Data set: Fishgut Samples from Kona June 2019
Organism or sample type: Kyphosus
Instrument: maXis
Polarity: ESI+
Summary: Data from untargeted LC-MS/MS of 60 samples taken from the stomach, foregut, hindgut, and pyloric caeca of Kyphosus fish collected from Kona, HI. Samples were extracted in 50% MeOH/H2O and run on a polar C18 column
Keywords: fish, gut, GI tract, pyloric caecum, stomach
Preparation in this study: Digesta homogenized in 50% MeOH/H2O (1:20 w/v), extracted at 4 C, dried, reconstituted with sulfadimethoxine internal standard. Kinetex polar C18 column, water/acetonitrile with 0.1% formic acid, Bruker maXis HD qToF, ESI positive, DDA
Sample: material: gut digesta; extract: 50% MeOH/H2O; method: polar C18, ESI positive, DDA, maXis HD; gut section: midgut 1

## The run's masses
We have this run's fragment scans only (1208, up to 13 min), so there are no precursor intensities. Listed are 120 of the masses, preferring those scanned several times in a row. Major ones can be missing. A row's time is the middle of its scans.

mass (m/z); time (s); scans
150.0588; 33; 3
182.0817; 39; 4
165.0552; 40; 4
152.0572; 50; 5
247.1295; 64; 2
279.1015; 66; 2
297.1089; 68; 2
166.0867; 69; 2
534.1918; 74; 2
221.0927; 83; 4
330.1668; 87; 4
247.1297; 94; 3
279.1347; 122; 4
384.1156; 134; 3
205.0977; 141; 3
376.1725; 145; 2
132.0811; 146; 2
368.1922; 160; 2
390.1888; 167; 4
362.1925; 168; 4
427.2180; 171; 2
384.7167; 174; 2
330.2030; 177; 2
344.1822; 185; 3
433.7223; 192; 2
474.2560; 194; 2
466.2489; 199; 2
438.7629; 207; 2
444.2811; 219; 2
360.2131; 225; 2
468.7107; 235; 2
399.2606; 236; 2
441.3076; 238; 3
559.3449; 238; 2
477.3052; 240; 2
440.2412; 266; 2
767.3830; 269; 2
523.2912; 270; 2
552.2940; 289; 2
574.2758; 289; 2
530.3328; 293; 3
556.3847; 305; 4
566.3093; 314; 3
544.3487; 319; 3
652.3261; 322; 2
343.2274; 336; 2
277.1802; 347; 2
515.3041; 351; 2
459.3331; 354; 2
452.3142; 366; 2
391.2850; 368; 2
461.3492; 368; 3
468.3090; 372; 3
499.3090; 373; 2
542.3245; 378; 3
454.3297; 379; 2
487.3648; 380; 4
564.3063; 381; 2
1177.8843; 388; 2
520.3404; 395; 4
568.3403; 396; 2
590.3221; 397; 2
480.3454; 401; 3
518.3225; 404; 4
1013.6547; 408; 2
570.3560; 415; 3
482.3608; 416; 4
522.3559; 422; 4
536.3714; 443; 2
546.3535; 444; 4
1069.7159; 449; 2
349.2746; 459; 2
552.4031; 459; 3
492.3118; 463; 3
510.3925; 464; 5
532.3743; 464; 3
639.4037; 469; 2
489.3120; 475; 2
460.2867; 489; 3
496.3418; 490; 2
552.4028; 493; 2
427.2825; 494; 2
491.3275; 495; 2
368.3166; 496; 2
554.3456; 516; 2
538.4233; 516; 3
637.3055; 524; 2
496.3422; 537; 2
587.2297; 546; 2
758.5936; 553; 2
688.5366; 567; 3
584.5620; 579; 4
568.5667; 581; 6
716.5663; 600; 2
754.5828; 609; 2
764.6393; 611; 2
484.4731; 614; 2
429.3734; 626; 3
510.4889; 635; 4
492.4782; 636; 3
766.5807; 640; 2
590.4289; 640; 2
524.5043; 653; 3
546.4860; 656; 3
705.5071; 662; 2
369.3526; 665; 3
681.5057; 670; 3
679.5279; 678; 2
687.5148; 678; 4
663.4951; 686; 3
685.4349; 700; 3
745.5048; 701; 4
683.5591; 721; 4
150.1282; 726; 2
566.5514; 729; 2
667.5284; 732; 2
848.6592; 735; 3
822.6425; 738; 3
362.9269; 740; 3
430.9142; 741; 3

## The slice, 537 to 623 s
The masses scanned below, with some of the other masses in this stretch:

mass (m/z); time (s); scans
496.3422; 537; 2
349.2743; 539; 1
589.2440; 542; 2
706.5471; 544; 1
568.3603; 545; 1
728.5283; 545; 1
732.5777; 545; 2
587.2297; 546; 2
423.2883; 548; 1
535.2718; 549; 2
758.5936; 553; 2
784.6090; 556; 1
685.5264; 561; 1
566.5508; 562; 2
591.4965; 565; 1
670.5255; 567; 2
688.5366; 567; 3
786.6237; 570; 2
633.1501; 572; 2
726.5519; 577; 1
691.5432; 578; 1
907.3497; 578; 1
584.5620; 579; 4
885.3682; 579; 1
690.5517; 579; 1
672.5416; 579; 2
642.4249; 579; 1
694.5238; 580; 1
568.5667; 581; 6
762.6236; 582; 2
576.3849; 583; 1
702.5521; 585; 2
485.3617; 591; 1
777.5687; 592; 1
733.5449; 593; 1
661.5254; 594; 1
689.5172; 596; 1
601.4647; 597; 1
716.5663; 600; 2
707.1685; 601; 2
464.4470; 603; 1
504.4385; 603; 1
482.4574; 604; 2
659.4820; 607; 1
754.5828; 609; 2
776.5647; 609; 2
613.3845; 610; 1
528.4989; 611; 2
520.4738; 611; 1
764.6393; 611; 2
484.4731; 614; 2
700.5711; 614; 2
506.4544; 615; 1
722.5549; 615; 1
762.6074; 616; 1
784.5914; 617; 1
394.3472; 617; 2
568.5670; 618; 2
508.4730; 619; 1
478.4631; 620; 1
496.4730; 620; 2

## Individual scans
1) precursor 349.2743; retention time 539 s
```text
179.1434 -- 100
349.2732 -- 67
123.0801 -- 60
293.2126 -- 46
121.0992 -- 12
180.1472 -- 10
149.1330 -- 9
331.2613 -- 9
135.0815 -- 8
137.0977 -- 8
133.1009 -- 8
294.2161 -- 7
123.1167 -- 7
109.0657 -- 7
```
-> Ion formula C22H37O3+; adduct and structure open. Confidence 0.99.

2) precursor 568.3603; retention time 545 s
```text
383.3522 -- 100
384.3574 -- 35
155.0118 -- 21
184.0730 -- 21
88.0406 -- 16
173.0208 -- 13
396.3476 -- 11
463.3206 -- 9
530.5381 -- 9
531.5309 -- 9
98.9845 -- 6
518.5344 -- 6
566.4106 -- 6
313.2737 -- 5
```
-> Tentatively the lipid LPS 21:0 (C27H54NO9P, [M+H]+). Confidence 0.69.

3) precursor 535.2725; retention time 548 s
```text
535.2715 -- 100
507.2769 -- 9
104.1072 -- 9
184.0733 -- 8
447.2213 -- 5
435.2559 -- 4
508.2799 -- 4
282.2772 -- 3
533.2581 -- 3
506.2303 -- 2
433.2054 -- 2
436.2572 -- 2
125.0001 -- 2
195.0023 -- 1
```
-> Neutral losses: CO to 507.2769. Fragments with one fitting formula: 104.1072 C5H14NO+. Commonly read as 104.1072 (choline), though other structures fit.

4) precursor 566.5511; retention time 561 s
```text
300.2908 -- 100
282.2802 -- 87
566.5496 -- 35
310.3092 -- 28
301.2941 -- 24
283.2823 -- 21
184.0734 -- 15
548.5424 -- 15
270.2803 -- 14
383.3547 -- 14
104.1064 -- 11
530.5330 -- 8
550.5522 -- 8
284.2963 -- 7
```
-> Ion formula C36H72NO3+; adduct and structure open. Confidence 1.00.

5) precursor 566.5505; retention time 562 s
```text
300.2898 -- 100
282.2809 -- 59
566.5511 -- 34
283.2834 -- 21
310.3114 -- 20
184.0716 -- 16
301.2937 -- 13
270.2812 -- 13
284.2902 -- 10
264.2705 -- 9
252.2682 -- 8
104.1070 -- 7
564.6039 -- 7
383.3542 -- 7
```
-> Ion formula C36H72NO3+; adduct and structure open. Confidence 1.00.

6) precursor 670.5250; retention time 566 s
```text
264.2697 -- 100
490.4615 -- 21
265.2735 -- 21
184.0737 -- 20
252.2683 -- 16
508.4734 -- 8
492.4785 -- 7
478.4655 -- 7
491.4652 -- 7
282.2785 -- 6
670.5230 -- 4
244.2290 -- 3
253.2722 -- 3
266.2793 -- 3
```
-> The fragments point to hexosylceramide: HexCer 18:1;O2/14:1, C38H71NO8, [M+H]+.

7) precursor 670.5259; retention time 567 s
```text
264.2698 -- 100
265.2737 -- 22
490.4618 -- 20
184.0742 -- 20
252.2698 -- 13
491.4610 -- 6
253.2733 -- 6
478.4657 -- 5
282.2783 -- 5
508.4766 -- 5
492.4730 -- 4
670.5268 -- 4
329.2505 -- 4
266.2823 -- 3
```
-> Fragments are those of a hexosylceramide. Mass fits HexCer 18:1;O2/14:1, C38H71NO8, as [M+H]+. Double-bond positions are not determined.

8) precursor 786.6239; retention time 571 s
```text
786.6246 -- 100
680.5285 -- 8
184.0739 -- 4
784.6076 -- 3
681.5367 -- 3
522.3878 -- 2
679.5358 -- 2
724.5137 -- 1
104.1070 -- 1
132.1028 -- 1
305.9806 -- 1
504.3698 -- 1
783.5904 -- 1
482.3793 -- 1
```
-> Fragments with one fitting formula: 132.1028 C6H14NO2+, 104.1070 C5H14NO+. Commonly read as 104.1070 (choline), though other structures fit.

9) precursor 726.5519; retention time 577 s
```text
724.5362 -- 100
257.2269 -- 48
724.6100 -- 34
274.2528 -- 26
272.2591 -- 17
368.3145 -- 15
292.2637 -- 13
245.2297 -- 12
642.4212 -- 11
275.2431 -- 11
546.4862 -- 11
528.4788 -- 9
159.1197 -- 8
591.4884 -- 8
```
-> Ion formula C41H76NO9+; adduct and structure open.

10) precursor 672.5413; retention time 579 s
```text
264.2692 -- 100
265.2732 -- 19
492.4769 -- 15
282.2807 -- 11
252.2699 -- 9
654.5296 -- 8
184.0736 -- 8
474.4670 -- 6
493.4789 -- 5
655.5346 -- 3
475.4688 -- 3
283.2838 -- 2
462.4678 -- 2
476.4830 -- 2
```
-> Fragments are those of a hexosylceramide. Mass fits HexCer 18:1;O2/14:0, C38H73NO8, as [M+H]+.

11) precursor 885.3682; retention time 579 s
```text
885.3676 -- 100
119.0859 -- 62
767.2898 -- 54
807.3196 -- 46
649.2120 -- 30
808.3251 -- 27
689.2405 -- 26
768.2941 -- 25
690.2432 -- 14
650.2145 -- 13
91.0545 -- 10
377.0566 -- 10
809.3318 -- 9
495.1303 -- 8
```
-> Neutral losses: C6H6 to 807.3196. Fragments with one fitting formula: 119.0859 C9H11+, 91.0545 C7H7+. Commonly read as 91.0545 (benzyl or tropylium), though other structures fit.

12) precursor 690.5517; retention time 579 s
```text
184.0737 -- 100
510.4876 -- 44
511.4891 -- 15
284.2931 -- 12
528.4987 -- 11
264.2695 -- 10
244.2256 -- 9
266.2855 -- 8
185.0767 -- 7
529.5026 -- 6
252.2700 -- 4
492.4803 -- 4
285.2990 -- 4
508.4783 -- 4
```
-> Neutral losses: C6H10O5 to 528.4987, C6H12O6 to 510.4876.

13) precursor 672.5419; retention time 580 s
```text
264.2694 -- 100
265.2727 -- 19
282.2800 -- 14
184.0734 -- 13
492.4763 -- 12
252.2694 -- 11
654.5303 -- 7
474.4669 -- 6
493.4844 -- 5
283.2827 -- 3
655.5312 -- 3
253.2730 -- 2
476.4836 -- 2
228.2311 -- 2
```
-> Fragments are those of a hexosylceramide. Mass fits HexCer 18:1;O2/14:0, C38H73NO8, as [M+H]+.

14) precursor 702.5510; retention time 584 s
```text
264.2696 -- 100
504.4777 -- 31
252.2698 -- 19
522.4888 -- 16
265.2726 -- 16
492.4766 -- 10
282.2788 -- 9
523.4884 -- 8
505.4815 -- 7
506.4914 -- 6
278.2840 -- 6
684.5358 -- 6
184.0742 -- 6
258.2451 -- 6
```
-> Tentatively the lipid HexCer 33:1;O3 (C39H75NO9, [M+H]+). Confidence 0.57.

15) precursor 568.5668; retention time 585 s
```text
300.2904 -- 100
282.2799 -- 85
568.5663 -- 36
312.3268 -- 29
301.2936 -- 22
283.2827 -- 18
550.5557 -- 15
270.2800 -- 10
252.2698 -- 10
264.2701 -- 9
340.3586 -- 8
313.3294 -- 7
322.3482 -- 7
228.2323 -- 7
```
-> Ion formula C36H74NO3+; adduct and structure open. Confidence 0.92.

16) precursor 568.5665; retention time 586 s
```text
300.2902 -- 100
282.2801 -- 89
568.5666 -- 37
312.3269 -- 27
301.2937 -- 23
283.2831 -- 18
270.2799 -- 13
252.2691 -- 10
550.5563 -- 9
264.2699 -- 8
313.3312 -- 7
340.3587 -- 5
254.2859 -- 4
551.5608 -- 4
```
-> Ion formula C36H74NO3+; adduct and structure open. Confidence 0.92.

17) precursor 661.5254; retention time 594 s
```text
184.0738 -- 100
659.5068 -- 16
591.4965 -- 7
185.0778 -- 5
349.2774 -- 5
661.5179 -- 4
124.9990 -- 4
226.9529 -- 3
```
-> sphingomyelin; SM 31:1;O2; C36H73N2O6P; [M+H]+. Only the total of carbons and double bonds is known.

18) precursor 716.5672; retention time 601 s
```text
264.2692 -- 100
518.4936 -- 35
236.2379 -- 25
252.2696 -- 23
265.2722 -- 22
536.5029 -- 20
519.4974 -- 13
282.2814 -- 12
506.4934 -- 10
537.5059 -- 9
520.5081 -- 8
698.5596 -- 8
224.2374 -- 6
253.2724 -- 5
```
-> C40H77NO9, [M+H]+: HexCer 34:1;O3 or an isomer (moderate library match). Sum composition; the individual chains are not resolved. Belongs to hexosylceramide.

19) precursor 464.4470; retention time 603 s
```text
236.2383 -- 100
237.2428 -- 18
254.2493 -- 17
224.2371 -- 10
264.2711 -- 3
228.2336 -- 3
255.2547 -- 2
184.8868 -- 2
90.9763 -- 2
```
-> Tentatively the lipid Cer 30:1;O2 (C30H59NO3, [M+H-H2O]+). Confidence 0.57.

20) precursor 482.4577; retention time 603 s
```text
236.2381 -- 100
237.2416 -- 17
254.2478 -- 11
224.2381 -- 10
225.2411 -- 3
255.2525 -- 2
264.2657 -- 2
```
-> Comes out with scan 19, and together they fit one molecule, C30H59NO3, as [M+H-H2O]+ there and [M+H]+ here. Probably Cer 30:1;O2, C30H59NO3, as [M+H]+. Confidence 0.76.

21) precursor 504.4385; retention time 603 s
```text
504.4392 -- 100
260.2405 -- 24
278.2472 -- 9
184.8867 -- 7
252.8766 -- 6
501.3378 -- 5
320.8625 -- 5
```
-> Appears at about the same time as scan 20, and together they fit one molecule, C30H59NO3, as [M+H]+ there and [M+Na]+ here. That would make the ion C30H59NNaO3+.

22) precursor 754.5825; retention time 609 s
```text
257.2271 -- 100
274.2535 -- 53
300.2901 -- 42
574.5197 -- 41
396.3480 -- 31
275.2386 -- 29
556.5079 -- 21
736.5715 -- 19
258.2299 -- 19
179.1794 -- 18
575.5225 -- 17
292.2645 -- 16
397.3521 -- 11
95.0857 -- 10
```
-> Ion C43H80NO9+, likely [M+H]+ of C43H79NO9; structure open. Confidence 0.98.

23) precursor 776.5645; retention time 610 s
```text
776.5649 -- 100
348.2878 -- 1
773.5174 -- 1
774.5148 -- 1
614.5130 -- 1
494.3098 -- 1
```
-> Elutes with scan 22, and together they fit one molecule, C43H79NO9, as [M+H]+ there and [M+Na]+ here. Probably HexCer 37:3;O3, C43H79NO9, as [M+Na]+. Confidence 0.78.

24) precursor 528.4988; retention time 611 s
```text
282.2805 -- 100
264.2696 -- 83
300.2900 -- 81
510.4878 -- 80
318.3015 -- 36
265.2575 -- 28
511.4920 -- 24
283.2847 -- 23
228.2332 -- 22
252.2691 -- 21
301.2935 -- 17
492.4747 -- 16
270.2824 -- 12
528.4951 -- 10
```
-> Tentatively the lipid Cer 32:0;O3 (C32H65NO4, [M+H]+). Confidence 0.68.

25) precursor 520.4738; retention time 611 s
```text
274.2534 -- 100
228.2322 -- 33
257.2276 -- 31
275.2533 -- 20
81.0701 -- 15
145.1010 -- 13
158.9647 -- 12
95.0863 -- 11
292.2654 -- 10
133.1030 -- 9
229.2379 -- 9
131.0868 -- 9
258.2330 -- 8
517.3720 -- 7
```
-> Ion C33H62NO3+, likely [M+H]+ of C33H61NO3; structure open. Confidence 0.96.

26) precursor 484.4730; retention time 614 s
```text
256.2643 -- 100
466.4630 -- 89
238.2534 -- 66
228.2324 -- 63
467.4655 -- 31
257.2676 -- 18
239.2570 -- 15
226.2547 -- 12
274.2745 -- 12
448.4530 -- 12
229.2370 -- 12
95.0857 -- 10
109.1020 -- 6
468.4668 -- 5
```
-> Probably Cer 30:0;O2, C30H61NO3, as [M+H]+. Confidence 0.72.

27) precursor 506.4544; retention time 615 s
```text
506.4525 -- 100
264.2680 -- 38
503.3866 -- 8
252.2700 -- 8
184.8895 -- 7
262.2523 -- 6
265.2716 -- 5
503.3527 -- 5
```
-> Elutes with scan 26, and the two masses fit one molecule, C30H61NO3, as [M+H]+ there and [M+Na]+ here. Tentatively the lipid Cer 30:0;O2 (C30H61NO3, [M+Na]+). This ion alone may not settle the call. Confidence 0.69.

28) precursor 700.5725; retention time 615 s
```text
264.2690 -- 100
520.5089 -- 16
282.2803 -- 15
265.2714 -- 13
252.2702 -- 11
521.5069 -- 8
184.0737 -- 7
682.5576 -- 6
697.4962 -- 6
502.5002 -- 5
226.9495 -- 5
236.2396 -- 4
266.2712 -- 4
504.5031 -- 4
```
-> Fragments are those of a hexosylceramide. Mass fits HexCer 18:1;O2/16:0, C40H77NO8, as [M+H]+.

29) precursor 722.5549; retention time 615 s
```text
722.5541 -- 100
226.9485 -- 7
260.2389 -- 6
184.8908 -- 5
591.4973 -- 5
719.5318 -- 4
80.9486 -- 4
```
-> Elutes with scan 28, and the two masses fit one molecule, C40H77NO8, as [M+H]+ there and [M+Na]+ here. That would make the ion C40H77NNaO8+.

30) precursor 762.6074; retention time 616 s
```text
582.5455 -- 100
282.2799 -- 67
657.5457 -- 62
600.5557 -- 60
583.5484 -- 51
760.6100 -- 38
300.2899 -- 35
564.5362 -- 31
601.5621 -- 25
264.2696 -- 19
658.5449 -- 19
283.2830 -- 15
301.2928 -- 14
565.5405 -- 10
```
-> Ion C42H84NO10+, likely [M+H]+ of C42H83NO10; structure open. Confidence 0.94. Class: Sphingolipids.

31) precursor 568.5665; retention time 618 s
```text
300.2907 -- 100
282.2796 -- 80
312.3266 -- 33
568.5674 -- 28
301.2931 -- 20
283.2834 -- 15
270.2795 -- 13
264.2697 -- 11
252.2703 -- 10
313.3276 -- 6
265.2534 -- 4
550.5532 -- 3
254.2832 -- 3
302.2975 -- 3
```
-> Ion formula C36H74NO3+; adduct and structure open. Confidence 0.92.

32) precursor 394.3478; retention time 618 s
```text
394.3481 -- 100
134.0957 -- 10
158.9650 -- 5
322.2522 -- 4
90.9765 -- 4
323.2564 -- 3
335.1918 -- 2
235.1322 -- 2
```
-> Best ion formula, uncertain: C28H44N+. A better scan would help confirm this.

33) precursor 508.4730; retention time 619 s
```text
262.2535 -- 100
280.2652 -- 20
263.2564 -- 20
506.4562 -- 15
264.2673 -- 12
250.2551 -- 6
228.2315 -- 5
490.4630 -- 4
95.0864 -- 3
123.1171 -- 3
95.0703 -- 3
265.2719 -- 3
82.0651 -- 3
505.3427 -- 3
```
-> Tentatively the lipid Cer 32:2;O2 (C32H61NO3, [M+H]+). Confidence 0.60.

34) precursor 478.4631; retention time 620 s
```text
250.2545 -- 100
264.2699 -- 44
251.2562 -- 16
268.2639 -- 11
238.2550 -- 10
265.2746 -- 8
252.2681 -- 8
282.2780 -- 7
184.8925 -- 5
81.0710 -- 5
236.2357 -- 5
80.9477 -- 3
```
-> Level 3: Cer 31:1;O2 | C31H61NO3 | [M+H-H2O]+.

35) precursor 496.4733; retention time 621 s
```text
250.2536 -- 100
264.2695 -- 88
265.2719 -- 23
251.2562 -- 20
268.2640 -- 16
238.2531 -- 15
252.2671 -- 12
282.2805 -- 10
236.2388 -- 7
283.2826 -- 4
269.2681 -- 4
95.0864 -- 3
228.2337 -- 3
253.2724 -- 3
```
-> Comes out with scan 34, and together they fit one molecule, C31H61NO3, as [M+H-H2O]+ there and [M+H]+ here. [M+H]+ of Cer 31:1;O2, C31H61NO3 (rule-based lipid annotation).

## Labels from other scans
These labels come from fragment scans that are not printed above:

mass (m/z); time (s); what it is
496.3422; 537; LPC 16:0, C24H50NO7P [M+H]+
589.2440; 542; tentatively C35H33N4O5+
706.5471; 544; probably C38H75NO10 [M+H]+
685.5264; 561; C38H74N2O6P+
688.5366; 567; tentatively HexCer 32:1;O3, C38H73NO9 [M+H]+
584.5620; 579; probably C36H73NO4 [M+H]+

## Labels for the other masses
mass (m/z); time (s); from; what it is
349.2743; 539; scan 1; C22H37O3+
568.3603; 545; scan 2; tentatively LPS 21:0, C27H54NO9P [M+H]+
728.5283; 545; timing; probably [M+Na]+ of the molecule that gives 706.5471 (C38H75NO10)
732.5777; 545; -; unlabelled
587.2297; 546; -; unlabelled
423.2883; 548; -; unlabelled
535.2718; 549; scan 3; unlabelled
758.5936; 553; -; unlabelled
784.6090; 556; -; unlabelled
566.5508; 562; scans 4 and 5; C36H72NO3+
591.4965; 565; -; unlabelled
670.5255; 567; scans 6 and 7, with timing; HexCer 18:1;O2/14:1, C38H71NO8 [M+H]+, though it may just be [M+H-H2O]+ of the molecule that gives 688.5366 (tentatively HexCer 32:1;O3)
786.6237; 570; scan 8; unlabelled
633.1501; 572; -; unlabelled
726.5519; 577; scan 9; probably C41H76NO9+
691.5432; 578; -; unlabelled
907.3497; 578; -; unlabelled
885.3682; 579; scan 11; unlabelled
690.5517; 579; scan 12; unlabelled
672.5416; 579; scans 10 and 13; HexCer 18:1;O2/14:0, C38H73NO8 [M+H]+
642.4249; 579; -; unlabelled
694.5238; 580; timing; probably [M+Na]+ of the molecule that gives 672.5416 (HexCer 18:1;O2/14:0)
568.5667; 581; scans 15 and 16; C36H74NO3+
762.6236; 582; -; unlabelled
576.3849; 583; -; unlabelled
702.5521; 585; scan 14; tentatively HexCer 33:1;O3, C39H75NO9 [M+H]+
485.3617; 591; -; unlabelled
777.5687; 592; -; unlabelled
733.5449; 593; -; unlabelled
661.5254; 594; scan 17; SM 31:1;O2, C36H73N2O6P [M+H]+
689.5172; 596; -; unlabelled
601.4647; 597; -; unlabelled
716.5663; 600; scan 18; tentatively HexCer 34:1;O3 or an isomer, C40H77NO9 [M+H]+
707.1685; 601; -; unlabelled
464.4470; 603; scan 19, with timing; probably [M+H-H2O]+ of the molecule that gives 482.4574 (likely Cer 30:1;O2)
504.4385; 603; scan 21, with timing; probably [M+Na]+ of the molecule that gives 482.4574 (likely Cer 30:1;O2)
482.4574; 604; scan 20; likely Cer 30:1;O2, C30H59NO3 [M+H]+
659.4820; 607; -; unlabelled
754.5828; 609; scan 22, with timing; probably [M+H]+ of the molecule that gives 776.5647 (likely HexCer 37:3;O3)
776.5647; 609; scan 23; likely HexCer 37:3;O3, C43H79NO9 [M+Na]+
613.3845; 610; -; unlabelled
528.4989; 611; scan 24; tentatively Cer 32:0;O3, C32H65NO4 [M+H]+
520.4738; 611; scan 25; probably C33H61NO3 [M+H]+
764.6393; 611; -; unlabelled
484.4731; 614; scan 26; likely Cer 30:0;O2, C30H61NO3 [M+H]+
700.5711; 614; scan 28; HexCer 18:1;O2/16:0, C40H77NO8 [M+H]+
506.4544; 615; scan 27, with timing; probably [M+Na]+ of the molecule that gives 484.4731 (likely Cer 30:0;O2)
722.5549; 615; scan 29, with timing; probably [M+Na]+ of the molecule that gives 700.5711 (HexCer 18:1;O2/16:0)
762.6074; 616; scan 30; probably C42H83NO10 [M+H]+
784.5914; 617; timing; probably [M+Na]+ of the molecule that gives 762.6074 (C42H83NO10)
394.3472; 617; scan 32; tentatively C28H44N+
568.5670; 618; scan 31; C36H74NO3+
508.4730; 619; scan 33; tentatively Cer 32:2;O2, C32H61NO3 [M+H]+
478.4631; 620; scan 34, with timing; probably [M+H-H2O]+ of the molecule that gives 496.4730 (Cer 31:1;O2)
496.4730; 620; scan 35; Cer 31:1;O2, C31H61NO3 [M+H]+

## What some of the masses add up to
- At 544 s, 2 masses probably come from one molecule, C38H75NO10: 706.5471 [M+H]+ and 728.5283 [M+Na]+.
- At 579 s, 2 masses probably come from one molecule, HexCer 18:1;O2/14:0 (C38H73NO8): 672.5416 [M+H]+ and 694.5238 [M+Na]+.
- At 604 s, 3 masses probably come from one molecule, likely Cer 30:1;O2 (C30H59NO3): 482.4574 [M+H]+, 504.4385 [M+Na]+ and 464.4470 [M+H-H2O]+.
- At 609 s, 2 masses probably come from one molecule, likely HexCer 37:3;O3 (C43H79NO9): 776.5647 [M+Na]+ and 754.5828 [M+H]+.
- At 614 s, 2 masses probably come from one molecule, likely Cer 30:0;O2 (C30H61NO3): 484.4731 [M+H]+ and 506.4544 [M+Na]+.
- At 614 s, 2 masses probably come from one molecule, HexCer 18:1;O2/16:0 (C40H77NO8): 700.5711 [M+H]+ and 722.5549 [M+Na]+.
- At 616 s, 2 masses probably come from one molecule, C42H83NO10: 762.6074 [M+H]+ and 784.5914 [M+Na]+.
- At 620 s, 2 masses probably come from one molecule, Cer 31:1;O2 (C31H61NO3): 496.4730 [M+H]+ and 478.4631 [M+H-H2O]+.